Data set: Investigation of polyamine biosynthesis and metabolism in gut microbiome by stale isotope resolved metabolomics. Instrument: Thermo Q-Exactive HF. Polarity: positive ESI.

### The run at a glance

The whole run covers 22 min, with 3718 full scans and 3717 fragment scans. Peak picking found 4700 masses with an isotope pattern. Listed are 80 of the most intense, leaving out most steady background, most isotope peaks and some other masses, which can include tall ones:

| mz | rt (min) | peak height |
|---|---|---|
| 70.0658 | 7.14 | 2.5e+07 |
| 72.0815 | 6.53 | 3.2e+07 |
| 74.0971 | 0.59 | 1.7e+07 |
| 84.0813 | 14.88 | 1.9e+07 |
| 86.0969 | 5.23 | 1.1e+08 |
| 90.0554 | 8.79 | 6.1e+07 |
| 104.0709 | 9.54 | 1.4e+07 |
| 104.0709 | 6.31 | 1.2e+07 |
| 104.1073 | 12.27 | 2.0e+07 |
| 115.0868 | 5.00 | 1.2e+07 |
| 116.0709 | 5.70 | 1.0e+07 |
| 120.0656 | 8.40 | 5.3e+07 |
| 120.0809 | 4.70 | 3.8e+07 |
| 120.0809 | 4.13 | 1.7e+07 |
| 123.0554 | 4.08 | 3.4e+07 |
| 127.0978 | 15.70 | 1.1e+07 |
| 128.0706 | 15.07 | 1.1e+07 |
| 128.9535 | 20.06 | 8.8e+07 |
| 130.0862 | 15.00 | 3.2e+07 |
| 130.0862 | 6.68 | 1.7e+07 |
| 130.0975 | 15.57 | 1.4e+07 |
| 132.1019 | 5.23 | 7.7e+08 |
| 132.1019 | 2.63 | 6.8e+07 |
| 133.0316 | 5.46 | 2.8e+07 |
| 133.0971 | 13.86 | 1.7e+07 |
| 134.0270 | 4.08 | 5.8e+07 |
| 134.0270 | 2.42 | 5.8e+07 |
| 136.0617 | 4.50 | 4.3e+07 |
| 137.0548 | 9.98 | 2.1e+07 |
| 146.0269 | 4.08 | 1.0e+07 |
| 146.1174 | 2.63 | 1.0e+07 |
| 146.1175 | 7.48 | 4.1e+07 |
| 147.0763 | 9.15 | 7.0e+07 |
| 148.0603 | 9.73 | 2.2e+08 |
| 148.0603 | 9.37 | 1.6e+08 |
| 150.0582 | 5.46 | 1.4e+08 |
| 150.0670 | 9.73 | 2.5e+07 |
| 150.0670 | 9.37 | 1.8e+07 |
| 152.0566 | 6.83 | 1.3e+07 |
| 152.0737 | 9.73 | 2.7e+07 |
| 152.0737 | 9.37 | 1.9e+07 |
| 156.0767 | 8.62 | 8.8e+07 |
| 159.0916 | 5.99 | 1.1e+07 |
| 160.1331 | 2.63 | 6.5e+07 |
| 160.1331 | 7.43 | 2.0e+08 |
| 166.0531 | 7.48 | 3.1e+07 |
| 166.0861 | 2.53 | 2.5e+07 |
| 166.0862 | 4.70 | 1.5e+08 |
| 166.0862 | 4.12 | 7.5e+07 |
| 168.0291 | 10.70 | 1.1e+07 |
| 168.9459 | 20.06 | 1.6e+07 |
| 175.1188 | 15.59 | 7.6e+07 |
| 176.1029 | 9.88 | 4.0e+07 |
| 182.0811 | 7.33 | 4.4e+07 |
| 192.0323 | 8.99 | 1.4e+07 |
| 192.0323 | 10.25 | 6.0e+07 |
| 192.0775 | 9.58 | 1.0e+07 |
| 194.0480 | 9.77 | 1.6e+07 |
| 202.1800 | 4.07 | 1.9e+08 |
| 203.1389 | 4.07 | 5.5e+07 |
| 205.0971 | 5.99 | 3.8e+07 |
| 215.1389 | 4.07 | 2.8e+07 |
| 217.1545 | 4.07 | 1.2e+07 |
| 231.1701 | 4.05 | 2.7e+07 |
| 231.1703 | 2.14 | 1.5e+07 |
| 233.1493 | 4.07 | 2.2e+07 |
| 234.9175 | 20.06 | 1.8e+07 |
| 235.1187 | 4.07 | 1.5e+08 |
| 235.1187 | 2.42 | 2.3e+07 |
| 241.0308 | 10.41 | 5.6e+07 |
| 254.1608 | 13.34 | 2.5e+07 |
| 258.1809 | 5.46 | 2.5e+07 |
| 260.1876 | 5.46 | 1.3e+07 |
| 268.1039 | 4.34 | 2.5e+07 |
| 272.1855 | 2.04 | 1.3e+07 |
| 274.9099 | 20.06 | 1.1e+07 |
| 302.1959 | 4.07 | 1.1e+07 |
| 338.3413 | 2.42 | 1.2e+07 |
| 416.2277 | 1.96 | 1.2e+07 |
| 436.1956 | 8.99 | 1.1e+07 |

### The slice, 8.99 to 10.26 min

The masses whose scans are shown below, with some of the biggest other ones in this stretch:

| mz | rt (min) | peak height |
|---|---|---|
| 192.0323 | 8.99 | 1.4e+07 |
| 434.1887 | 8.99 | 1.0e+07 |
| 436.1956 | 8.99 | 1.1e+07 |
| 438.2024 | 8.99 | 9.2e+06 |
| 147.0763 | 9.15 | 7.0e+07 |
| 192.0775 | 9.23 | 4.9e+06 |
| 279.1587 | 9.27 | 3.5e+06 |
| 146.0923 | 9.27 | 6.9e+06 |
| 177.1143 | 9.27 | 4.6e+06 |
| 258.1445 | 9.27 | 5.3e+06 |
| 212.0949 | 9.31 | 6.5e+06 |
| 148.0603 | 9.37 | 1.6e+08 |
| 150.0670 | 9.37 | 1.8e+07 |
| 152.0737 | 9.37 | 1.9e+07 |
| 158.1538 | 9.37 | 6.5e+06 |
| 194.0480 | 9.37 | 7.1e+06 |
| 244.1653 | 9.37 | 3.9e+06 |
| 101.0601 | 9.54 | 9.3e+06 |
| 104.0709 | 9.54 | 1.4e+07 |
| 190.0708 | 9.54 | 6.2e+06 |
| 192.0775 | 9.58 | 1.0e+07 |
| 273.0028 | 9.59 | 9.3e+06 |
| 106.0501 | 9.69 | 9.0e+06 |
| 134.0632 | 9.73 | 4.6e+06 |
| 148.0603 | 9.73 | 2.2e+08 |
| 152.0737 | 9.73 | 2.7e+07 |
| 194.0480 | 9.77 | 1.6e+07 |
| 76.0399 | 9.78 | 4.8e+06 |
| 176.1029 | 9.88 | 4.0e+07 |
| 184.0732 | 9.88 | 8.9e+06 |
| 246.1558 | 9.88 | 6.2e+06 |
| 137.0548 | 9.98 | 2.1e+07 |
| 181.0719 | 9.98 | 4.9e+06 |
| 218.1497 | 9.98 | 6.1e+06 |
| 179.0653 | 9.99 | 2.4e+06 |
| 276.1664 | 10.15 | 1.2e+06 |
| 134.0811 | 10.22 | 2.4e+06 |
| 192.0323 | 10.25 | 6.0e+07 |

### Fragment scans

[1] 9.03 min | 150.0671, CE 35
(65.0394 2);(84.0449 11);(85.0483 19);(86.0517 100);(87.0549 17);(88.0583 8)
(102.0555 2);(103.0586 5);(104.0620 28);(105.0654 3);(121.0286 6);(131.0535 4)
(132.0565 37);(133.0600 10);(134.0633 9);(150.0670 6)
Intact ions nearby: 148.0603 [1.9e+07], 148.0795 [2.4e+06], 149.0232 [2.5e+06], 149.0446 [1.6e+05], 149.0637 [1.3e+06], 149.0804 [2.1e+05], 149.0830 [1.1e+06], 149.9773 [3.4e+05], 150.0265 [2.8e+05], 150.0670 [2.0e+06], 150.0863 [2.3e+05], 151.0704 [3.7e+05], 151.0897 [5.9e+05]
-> Composition C5H10NO4+; not identified further. What was isolated is the M+2 isotope of that ion.

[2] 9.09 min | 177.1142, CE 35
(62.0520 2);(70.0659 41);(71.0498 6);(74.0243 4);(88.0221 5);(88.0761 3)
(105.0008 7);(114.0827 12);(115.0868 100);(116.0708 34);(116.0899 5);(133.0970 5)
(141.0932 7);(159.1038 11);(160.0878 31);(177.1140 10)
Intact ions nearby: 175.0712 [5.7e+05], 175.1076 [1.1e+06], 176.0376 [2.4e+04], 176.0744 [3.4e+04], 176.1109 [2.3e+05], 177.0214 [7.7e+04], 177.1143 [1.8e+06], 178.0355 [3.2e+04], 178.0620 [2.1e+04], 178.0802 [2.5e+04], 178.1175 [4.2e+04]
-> Mass differences fit NH3 to 160.0878, H2O to 159.1038. By mass alone: 160.0878 C9H10N3+, 71.0498 C4H7O+.

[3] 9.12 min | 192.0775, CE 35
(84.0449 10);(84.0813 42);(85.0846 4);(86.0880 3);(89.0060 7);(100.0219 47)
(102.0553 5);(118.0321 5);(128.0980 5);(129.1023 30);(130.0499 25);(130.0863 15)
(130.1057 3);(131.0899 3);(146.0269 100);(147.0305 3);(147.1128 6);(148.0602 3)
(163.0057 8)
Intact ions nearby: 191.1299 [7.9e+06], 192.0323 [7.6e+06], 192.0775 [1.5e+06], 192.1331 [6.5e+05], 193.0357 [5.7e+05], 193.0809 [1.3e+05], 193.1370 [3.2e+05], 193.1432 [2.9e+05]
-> By mass alone: 130.0863 C6H12NO2+, 129.1023 C6H13N2O+, 84.0813 C5H10N+, 84.0449 C4H6NO+. Often a marker: 84.0813 (lysine or pipecolate immonium); isomers are possible. The spectrum may be mixed.

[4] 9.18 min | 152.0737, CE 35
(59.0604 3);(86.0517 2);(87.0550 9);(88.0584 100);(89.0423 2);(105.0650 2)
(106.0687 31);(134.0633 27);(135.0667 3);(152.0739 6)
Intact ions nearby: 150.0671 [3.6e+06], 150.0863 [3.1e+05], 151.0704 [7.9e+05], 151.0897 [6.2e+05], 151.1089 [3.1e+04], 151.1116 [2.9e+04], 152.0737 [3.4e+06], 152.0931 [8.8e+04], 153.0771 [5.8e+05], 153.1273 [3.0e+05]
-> Mass differences fit H2O to 134.0633, CH2O2 to 106.0687, CH2O2 + H2O to 88.0584.

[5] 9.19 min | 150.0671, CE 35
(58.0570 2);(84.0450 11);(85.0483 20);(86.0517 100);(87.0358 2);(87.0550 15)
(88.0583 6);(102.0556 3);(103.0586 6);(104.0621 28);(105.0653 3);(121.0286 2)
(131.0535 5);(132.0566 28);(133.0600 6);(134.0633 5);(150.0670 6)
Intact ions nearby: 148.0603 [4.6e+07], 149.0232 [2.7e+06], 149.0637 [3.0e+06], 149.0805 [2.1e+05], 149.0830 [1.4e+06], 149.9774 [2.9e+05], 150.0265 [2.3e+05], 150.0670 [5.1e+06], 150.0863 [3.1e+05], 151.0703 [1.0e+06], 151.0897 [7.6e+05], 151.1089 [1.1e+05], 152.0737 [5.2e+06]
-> Composition C5H10NO4+; not identified further. What was isolated is the M+2 isotope of that ion.

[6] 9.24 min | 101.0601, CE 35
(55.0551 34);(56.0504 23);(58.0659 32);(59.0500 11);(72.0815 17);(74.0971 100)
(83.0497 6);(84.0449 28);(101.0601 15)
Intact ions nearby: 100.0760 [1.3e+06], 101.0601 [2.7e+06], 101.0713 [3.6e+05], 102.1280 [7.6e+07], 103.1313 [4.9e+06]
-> Mass differences fit C2H2O to 59.0500, CH2O2 to 55.0551. By mass alone: 83.0497 C5H7O+.

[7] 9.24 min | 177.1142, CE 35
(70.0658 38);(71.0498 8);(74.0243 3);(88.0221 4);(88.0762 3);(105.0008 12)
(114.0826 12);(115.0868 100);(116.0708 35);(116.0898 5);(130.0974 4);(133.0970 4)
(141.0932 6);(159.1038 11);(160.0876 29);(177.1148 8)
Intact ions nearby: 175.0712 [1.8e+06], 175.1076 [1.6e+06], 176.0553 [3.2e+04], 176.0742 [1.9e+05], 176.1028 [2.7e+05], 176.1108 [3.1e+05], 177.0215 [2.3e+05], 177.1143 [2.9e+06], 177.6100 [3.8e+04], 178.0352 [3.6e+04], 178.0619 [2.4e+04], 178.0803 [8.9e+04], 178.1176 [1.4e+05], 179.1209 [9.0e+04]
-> Mass differences fit NH3 to 160.0876, H2O to 159.1038. By mass alone: 160.0876 C9H10N3+, 71.0498 C4H7O+.

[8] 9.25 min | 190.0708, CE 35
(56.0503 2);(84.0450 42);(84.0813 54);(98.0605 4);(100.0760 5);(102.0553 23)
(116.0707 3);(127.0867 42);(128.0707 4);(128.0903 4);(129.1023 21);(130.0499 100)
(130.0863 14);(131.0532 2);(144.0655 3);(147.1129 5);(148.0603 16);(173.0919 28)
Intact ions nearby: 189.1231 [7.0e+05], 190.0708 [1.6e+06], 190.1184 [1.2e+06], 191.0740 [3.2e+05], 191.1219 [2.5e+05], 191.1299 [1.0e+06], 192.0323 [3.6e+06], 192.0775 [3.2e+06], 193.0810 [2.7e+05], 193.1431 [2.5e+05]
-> Ion C7H12NO5+, likely [M+H]+ of C7H11NO5; structure open.
Fragment ions:
84.0450: C4H6NO+
84.0813: C5H10N+
98.0605: C5H8NO+ (C2H4O4 lost)
100.0760: C5H10NO+ (C2H2O4 lost)
102.0553: C4H8NO2+ (C3H4O3 lost)
130.0499: C5H8NO3+ (C2H4O2 lost)
148.0603: C5H10NO4+ (C2H2O lost)
Possible structures for C7H11NO5 [M+H]+ (probability):
N-acetyl-dl-glutamic acid, CC(=O)NC(CCC(=O)O)C(=O)O, p=22%
something else, p=78%

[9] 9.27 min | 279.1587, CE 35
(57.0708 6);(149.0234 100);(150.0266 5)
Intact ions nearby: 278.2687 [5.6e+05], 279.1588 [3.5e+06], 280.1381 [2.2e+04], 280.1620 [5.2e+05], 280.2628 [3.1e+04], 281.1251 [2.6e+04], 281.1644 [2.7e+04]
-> Tentatively Dibutyl phthalate, CCCCOC(=O)c1ccccc1C(=O)OCCCC or a related isomer (C16H22O4, [M+H]+).
Fragment ions:
57.0708: C4H9+
149.0234: C8H5O3+

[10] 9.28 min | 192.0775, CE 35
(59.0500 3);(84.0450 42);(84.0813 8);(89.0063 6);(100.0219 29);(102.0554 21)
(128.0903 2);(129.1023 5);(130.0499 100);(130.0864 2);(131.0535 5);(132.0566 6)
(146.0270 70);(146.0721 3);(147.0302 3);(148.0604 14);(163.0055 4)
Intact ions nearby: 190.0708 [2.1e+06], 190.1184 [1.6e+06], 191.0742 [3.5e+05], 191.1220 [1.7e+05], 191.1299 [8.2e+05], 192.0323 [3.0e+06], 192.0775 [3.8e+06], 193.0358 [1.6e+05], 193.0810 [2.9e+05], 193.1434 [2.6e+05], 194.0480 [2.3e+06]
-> Ion formula probably C7H12NO5+. What was isolated is the M+2 isotope of that ion.

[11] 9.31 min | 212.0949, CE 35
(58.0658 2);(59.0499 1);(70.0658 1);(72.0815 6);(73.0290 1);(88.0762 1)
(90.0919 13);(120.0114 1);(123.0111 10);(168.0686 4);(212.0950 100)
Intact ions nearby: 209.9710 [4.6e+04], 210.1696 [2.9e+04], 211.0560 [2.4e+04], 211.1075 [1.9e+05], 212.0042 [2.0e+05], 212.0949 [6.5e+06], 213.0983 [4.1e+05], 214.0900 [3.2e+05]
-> Composition C7H18NO4S+; not identified further. Likely class: Organic sulfonic acids and derivatives.
Fragment ions:
58.0658: C3H8N+
59.0499: C3H7O+
70.0658: C4H8N+
72.0815: C4H10N+
73.0290: C3H5O2+
88.0762: C4H10NO+
90.0919: C4H12NO+
123.0111: C3H7O3S+ (C4H11NO lost)
168.0686: C5H14NO3S+ (C2H4O lost)
212.0950: C7H18NO4S+ precursor

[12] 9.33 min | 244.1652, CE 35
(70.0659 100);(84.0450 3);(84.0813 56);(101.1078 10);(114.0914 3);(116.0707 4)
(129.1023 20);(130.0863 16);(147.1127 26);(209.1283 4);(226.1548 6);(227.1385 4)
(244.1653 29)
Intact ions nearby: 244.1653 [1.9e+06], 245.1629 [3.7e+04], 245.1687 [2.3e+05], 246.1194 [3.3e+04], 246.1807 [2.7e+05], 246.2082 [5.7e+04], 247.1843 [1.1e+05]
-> Tentatively Lysylproline, NCCCCC(N)C(=O)N1CCCC1C(=O)O or a related isomer (C11H21N3O3, [M+H]+). Likely class: Carboxylic acids and derivatives.
Fragment ions:
70.0659: C4H8N+
84.0813: C5H10N+
101.1078: C5H13N2+
116.0707: C5H10NO2+
129.1023: C6H13N2O+
130.0863: C6H12NO2+
147.1127: C6H15N2O2+ (C5H7NO lost)
226.1548: C11H20N3O2+ (H2O lost)
244.1653: C11H22N3O3+ precursor
Possible structures for C11H21N3O3 [M+H]+ (probability):
Lysylproline, NCCCCC(N)C(=O)N1CCCC1C(=O)O, p=17%
prolyllysine, NCCCCC(NC(=O)C1CCCN1)C(=O)O, p=14%
something else, p=69%

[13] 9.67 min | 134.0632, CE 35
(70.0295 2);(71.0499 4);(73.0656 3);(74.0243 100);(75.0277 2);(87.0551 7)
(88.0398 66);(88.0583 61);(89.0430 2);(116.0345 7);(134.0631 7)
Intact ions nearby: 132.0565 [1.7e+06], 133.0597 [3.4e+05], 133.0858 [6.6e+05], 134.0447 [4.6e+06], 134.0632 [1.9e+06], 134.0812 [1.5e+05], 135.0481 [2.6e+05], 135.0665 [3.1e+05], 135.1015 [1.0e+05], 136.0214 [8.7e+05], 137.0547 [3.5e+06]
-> Mass differences fit CH2O2 to 88.0583. The spectrum may be mixed.

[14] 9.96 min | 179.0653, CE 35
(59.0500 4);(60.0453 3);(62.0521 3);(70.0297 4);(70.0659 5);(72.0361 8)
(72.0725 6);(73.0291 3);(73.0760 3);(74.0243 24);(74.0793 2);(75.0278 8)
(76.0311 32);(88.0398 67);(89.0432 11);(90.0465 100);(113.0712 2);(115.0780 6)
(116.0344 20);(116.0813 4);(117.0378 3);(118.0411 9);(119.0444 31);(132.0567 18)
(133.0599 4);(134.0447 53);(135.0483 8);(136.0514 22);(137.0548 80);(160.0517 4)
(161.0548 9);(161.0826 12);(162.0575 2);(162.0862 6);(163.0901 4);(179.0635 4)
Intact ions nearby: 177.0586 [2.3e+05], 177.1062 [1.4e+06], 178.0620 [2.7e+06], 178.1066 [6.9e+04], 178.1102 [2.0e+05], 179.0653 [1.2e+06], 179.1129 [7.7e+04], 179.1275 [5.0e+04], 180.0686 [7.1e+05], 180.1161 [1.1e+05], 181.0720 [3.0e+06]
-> Mass differences fit C2H2O to 137.0548, CH3NO to 134.0447, C2H4O2 to 119.0444. By mass alone: 116.0344 C4H6NO3+, 88.0398 C3H6NO2+, 74.0243 C2H4NO2+.

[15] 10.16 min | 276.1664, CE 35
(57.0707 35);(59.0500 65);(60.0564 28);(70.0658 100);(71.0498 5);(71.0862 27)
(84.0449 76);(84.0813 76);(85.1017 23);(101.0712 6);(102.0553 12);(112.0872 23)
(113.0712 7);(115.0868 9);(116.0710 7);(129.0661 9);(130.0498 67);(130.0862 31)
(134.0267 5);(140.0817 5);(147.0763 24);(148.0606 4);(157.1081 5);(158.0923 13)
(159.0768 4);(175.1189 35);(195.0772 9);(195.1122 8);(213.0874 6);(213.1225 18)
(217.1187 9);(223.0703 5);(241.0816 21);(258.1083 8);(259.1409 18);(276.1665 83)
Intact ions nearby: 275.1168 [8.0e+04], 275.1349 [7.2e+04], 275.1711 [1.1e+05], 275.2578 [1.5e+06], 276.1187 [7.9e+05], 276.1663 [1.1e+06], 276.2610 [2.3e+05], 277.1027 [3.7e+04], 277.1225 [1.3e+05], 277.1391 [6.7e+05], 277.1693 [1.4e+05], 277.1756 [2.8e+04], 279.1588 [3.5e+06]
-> Ion C10H22N5O4+, likely [M+H]+ of C10H21N5O4; structure open.
Fragment ions:
57.0707: C4H9+
59.0500: C3H7O+
70.0658: C4H8N+
71.0498: C4H7O+
71.0862: C5H11+
84.0449: C4H6NO+
84.0813: C5H10N+
85.1017: C6H13+
101.0712: C4H9N2O+
102.0553: C4H8NO2+
112.0872: C5H10N3+
113.0712: C5H9N2O+
115.0868: C5H11N2O+
116.0710: C5H10NO2+
129.0661: C5H9N2O2+
130.0498: C5H8NO3+
130.0862: C6H12NO2+
140.0817: C6H10N3O+
147.0763: C5H11N2O3+
148.0606: C5H10NO4+
157.1081: C6H13N4O+
158.0923: C6H12N3O2+
159.0768: C6H11N2O3+
175.1189: C6H15N4O2+
213.1225: C8H15N5O2+•
217.1187: C9H17N2O4+ (CH5N3 lost)
259.1409: C10H19N4O4+ (NH3 lost)
276.1665: C10H22N5O4+ precursor
Possible structures for C10H21N5O4 [M+H]+ (probability):
Arginylthreonine, CC(O)C(NC(=O)C(N)CCCNC(=N)N)C(=O)O, p=22%
CC(O)C(N)C(=O)NC(CCCN=C(N)N)C(=O)O, p=18%
something else, p=60%

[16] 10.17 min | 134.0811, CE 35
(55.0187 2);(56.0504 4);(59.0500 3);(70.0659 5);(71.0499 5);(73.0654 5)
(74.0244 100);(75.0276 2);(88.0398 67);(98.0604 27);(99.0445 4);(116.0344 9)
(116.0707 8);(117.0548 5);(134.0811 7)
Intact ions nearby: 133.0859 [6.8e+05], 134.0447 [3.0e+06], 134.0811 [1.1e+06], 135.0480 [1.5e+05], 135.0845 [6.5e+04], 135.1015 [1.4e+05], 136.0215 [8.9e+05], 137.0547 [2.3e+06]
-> Ion C5H12NO3+, likely [M+H]+ of C5H11NO3; structure open.
Fragment ions:
70.0659: C4H8N+ (CH2O2 + H2O lost)
71.0499: C4H7O+ (CH5NO2 lost)
73.0654: C4H9O+ (CH3NO2 lost)
74.0244: C2H4NO2+ (C3H8O lost)
88.0398: C3H6NO2+ (C2H6O lost)
98.0604: C5H8NO+ (2 H2O lost)
99.0445: C5H7O2+ (H2O + NH3 lost)
116.0707: C5H10NO2+ (H2O lost)
117.0548: C5H9O3+ (NH3 lost)
134.0811: C5H12NO3+ precursor

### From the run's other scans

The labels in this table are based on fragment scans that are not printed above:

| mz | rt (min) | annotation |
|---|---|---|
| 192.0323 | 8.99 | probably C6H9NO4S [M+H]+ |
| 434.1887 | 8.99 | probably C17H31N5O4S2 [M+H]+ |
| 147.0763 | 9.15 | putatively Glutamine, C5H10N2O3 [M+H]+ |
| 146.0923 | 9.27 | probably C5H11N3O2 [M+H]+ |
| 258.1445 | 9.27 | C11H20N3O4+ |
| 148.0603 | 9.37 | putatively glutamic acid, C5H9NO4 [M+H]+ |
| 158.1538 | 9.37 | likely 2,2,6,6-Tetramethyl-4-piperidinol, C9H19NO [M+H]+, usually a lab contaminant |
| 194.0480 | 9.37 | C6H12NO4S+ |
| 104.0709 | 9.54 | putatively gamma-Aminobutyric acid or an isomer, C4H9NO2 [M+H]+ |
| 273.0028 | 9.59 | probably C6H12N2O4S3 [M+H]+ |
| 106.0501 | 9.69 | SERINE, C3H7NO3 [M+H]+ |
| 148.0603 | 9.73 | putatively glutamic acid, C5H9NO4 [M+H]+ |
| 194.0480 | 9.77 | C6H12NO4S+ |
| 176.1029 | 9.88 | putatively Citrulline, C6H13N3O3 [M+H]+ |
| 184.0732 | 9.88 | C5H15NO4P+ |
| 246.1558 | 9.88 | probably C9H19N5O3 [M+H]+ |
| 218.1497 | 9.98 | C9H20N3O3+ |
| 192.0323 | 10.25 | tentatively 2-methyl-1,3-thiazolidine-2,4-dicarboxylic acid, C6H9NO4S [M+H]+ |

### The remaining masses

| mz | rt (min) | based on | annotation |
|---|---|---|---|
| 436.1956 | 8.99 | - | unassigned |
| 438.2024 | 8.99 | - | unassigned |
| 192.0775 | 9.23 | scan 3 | unassigned |
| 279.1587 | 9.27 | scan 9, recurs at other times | tentatively Dibutyl phthalate or an isomer, C16H22O4 [M+H]+, usually a lab contaminant (perhaps background, or a peak's tail) |
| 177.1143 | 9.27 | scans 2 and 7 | unassigned |
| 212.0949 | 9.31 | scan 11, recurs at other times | C7H18NO4S+ (perhaps background, or a peak's tail) |
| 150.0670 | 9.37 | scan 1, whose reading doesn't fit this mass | unassigned |
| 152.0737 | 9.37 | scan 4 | unassigned |
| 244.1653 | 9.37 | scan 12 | tentatively Lysylproline or an isomer, C11H21N3O3 [M+H]+ |
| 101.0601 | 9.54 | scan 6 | unassigned |
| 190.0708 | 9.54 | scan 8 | probably C7H11NO5 [M+H]+ |
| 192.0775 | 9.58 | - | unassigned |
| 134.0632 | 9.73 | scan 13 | unassigned |
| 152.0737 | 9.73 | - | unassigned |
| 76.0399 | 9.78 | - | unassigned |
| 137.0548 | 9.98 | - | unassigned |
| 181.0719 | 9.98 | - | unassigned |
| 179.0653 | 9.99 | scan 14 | unassigned |
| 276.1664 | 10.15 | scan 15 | probably C10H21N5O4 [M+H]+ |
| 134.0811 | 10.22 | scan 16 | probably C5H11NO3 [M+H]+ |